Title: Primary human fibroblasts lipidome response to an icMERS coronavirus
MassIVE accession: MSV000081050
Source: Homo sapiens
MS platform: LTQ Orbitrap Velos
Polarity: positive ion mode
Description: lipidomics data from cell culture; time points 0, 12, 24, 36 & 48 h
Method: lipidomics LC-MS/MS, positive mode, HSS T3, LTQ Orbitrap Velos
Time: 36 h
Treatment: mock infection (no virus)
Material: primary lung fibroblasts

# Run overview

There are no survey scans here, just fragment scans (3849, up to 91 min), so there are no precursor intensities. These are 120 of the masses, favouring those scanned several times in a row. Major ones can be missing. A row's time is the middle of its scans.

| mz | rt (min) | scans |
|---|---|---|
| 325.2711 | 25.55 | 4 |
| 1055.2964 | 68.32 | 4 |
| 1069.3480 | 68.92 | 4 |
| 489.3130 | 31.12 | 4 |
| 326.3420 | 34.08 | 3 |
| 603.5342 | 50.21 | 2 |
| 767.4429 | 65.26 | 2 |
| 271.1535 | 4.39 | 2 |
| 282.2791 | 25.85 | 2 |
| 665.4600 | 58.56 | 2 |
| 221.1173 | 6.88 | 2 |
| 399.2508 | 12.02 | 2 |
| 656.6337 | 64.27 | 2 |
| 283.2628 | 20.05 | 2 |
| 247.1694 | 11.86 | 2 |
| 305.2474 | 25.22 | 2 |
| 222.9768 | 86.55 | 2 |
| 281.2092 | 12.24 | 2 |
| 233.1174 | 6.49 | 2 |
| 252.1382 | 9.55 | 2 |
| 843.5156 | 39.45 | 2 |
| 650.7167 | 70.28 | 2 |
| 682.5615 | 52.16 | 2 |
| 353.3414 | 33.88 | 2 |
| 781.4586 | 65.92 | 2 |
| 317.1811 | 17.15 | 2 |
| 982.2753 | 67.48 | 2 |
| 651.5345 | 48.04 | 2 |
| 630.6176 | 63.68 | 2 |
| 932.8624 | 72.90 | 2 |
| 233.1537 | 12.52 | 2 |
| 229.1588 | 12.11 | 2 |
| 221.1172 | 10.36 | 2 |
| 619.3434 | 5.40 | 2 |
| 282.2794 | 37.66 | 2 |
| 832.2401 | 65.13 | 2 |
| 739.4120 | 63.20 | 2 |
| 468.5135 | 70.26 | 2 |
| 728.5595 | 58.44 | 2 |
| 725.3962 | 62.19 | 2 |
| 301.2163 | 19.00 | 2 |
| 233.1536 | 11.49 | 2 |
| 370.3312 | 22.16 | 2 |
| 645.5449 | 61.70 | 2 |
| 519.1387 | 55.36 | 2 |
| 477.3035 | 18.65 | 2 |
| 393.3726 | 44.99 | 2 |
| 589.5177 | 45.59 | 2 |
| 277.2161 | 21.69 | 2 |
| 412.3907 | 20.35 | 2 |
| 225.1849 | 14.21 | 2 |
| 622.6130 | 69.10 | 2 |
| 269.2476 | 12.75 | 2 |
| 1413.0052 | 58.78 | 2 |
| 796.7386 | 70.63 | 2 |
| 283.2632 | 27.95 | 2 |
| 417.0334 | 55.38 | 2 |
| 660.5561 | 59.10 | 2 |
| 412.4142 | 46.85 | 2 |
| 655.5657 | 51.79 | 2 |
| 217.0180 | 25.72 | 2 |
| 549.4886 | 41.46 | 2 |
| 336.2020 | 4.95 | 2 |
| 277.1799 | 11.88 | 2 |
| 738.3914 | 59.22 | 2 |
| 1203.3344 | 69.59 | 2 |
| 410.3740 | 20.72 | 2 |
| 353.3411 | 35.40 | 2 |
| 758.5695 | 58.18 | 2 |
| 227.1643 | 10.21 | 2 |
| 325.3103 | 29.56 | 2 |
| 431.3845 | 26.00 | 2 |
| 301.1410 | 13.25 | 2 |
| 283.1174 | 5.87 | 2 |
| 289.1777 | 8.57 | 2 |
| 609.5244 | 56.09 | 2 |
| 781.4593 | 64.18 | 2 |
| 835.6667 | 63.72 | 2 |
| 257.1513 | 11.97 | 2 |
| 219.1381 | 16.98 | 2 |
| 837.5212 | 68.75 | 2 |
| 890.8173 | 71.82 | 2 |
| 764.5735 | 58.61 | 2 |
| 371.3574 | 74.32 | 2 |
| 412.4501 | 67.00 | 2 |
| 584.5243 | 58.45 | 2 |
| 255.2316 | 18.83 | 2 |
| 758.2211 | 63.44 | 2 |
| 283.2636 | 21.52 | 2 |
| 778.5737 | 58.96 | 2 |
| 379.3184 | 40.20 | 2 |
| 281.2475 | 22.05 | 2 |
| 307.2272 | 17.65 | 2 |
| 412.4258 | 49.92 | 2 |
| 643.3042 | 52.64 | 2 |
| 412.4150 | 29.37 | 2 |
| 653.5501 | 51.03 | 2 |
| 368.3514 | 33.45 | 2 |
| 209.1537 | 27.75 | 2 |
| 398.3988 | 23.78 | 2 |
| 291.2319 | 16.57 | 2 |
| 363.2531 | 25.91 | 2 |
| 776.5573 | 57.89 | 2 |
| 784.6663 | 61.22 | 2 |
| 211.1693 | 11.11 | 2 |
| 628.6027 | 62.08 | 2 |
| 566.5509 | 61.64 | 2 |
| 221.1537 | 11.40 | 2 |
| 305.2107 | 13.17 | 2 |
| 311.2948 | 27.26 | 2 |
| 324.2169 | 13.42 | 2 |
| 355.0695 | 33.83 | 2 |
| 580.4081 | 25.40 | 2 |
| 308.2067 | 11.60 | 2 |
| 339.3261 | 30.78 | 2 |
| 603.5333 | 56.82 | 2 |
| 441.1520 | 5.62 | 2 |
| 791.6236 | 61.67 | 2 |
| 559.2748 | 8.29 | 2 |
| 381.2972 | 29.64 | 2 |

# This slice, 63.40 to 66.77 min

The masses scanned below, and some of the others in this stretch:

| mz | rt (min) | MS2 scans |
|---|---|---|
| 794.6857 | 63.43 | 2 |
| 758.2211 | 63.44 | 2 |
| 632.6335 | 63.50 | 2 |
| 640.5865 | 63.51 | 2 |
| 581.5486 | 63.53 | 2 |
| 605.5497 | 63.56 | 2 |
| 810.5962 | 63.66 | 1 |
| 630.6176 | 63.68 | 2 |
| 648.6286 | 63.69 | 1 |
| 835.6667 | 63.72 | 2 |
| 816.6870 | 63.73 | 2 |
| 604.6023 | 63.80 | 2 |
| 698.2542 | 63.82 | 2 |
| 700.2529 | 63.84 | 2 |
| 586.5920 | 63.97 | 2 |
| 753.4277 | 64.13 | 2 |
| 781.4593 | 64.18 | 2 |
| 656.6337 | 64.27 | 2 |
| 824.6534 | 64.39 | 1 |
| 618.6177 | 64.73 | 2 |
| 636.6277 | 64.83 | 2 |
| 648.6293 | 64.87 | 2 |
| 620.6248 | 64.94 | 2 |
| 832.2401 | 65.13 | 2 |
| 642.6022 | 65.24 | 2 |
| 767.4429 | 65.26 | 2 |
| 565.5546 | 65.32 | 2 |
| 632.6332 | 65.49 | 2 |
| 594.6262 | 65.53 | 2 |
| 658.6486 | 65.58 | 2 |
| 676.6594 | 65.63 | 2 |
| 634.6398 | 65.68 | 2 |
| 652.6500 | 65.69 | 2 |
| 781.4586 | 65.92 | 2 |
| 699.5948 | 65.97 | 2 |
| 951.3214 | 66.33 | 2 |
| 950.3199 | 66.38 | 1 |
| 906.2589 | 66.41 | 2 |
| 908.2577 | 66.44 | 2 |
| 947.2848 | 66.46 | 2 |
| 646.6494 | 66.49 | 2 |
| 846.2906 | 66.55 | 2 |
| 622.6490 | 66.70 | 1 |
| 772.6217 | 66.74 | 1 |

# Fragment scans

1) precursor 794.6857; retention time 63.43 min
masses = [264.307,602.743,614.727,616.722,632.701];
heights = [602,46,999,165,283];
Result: Composition C48H92NO7+; not identified further. This scan alone may not settle the call. Some main peaks are unassigned, so the spectrum may be mixed.

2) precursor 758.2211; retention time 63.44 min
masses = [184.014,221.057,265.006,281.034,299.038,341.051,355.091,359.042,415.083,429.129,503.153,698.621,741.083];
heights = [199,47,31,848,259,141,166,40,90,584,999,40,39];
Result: Likely siloxane background ion. This scan alone may not settle the call.

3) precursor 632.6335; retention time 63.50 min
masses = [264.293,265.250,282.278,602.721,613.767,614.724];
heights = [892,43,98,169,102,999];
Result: Composition C42H82NO2+; not identified further. This scan alone may not settle the call. Some main peaks are unassigned, so the spectrum may be mixed.

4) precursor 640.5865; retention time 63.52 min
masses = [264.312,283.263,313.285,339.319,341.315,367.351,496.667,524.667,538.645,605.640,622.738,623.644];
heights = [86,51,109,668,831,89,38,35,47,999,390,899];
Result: Composition C39H78NO5+; not identified further. This scan alone may not settle the call. Some main peaks are unassigned, so the spectrum may be mixed.

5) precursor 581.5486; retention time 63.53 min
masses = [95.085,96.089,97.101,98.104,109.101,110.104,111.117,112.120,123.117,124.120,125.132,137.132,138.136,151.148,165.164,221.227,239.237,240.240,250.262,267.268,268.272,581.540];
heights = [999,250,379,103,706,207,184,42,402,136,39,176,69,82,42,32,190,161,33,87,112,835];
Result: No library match. Formula candidates: C37H73O4+ 0.35. Small ions: 151.148 C11H19+, 137.132 C10H17+, 123.117 C9H15+, 111.117 C8H15+, 109.101 C8H13+, 97.101 C7H13+, 95.085 C7H11+.

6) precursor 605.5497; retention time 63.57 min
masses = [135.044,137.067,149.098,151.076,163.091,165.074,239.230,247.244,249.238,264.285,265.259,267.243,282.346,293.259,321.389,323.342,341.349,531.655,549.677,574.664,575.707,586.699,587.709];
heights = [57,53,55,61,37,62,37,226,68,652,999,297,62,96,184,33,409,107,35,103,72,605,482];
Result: Tentative composition C39H73O4+. Some main peaks are unassigned, so the spectrum may be mixed.

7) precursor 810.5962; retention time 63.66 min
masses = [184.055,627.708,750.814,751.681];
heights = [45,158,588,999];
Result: Tentative composition C46H85NO8P+. This scan alone may not settle the call. Some main peaks are unassigned, so the spectrum may be mixed.

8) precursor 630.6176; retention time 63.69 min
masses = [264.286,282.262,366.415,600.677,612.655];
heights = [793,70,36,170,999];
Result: Composition C42H80NO2+; not identified further. This scan alone may not settle the call. Some main peaks are unassigned, so the spectrum may be mixed.

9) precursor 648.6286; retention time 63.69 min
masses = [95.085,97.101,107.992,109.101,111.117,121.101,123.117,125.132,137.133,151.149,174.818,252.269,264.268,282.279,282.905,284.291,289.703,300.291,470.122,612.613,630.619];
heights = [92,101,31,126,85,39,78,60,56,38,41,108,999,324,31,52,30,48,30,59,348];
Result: Fragments are those of a ceramide. Mass fits Cer 18:1;O2/24:1, C42H81NO3, as [M+H]+. Double-bond positions are not determined.
Peak assignments: 95.085 = C7H11+ | 97.101 = C7H13+ | 109.101 = C8H13+ | 111.117 = C8H15+ | 123.117 = C9H15+ | 125.132 = C9H17+ | 137.133 = C10H17+ | 252.269 = C17H34N+ | 264.268 = C18H34N+ | 282.279 = C18H36NO+ | 300.291 = C18H38NO2+ | 630.619 = C42H80NO2+ (H2O lost)

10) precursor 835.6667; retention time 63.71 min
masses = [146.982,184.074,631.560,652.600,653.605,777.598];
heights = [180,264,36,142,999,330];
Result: Composition C47H93N2NaO6P+; not identified further.

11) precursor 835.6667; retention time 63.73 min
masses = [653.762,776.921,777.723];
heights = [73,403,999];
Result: Composition C47H93N2NaO6P+; not identified further. This scan alone may not settle the call. Some main peaks are unassigned, so the spectrum may be mixed.

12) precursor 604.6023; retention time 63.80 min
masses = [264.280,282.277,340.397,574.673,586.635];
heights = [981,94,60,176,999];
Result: Composition C40H78NO2+; not identified further. This scan alone may not settle the call. Some main peaks are unassigned, so the spectrum may be mixed.

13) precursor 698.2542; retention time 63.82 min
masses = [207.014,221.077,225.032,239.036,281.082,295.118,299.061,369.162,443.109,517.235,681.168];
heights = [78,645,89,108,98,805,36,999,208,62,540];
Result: Likely siloxane background ion. This scan alone may not settle the call.

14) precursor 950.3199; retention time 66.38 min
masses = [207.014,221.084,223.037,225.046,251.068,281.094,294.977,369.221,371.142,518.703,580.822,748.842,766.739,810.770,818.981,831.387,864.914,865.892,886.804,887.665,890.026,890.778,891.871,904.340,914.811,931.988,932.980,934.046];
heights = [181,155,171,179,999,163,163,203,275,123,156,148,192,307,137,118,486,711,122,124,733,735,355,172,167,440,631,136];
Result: Likely siloxane background ion. This scan alone may not settle the call.

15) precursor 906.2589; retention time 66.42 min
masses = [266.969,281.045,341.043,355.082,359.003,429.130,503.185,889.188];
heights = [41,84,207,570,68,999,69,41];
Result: Likely siloxane background ion. This scan alone may not settle the call.

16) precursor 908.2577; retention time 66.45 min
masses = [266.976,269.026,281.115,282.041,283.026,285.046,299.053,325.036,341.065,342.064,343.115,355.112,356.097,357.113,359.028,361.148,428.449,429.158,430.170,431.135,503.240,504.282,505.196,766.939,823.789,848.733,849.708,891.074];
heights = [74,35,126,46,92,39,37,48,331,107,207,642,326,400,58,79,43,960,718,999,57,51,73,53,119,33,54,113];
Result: Likely siloxane background ion. This scan alone may not settle the call.

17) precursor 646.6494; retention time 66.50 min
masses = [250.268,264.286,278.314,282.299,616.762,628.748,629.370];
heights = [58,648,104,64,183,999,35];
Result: Composition C43H84NO2+; not identified further. This scan alone may not settle the call. Some main peaks are unassigned, so the spectrum may be mixed.

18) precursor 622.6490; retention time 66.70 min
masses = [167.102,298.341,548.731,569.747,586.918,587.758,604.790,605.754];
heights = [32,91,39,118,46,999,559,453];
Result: Composition C41H84NO2+; not identified further. This scan alone may not settle the call. Some main peaks are unassigned, so the spectrum may be mixed.

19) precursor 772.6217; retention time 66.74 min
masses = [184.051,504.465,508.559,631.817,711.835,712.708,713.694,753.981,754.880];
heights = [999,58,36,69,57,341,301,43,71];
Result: Tentative composition C44H87NO7P+.
Peak assignments: 184.051 = C12H8O2+•

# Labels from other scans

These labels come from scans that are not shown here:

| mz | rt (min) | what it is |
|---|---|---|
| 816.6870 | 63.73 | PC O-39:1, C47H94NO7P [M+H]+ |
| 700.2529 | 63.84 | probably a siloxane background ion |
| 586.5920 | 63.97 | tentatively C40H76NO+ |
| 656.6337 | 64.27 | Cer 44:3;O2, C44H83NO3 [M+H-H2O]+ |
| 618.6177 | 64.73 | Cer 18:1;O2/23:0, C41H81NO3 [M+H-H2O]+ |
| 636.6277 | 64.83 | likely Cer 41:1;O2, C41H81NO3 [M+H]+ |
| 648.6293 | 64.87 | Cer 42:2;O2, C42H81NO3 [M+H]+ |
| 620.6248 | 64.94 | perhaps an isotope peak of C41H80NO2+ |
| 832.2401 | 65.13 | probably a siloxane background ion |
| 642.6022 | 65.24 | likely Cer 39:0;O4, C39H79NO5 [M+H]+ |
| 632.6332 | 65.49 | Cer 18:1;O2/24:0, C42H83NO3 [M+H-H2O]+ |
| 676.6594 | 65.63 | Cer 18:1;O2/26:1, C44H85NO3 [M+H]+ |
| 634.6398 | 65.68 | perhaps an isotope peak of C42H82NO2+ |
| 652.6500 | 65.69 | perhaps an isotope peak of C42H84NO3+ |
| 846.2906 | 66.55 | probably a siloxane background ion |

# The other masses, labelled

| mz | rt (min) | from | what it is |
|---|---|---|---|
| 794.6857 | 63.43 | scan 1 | probably C48H92NO7+ (the spectrum may be mixed) |
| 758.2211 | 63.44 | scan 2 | probably a siloxane background ion |
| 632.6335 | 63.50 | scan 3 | probably C42H82NO2+ (the spectrum may be mixed) |
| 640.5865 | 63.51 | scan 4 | probably C39H78NO5+ (the spectrum may be mixed) |
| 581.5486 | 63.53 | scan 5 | unassigned |
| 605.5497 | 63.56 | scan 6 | tentatively C39H73O4+ (the spectrum may be mixed) |
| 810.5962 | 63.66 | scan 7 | tentatively C46H85NO8P+ (the spectrum may be mixed) |
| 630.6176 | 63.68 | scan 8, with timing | probably [M+H-H2O]+ of the molecule that gives 648.6286 (Cer 18:1;O2/24:1) |
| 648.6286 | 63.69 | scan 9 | Cer 18:1;O2/24:1, C42H81NO3 [M+H]+ |
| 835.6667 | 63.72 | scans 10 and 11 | probably C47H93N2NaO6P+ |
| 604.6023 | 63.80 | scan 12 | probably C40H78NO2+ (the spectrum may be mixed) |
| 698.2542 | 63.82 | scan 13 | probably a siloxane background ion |
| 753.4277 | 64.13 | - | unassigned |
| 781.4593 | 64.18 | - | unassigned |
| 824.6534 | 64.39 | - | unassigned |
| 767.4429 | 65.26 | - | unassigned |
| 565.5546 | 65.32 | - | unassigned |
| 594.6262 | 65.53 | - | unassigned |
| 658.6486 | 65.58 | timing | probably [M+H-H2O]+ of the molecule that gives 676.6594 (Cer 18:1;O2/26:1) |
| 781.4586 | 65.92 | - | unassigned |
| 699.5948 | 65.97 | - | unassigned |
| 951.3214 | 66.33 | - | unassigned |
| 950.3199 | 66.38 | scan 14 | probably a siloxane background ion |
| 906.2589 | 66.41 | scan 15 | probably a siloxane background ion |
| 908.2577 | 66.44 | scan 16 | probably a siloxane background ion |
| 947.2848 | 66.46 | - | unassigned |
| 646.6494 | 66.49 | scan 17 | probably C43H84NO2+ (the spectrum may be mixed) |
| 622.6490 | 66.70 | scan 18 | probably C41H84NO2+ (the spectrum may be mixed) |
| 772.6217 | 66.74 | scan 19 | tentatively C44H87NO7P+ |

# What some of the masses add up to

- At 63.69 min, 2 masses probably come from one molecule, Cer 18:1;O2/24:1 (C42H81NO3): 648.6286 [M+H]+ and 630.6176 [M+H-H2O]+.
- At 65.63 min, 2 masses probably come from one molecule, Cer 18:1;O2/26:1 (C44H85NO3): 676.6594 [M+H]+ and 658.6486 [M+H-H2O]+.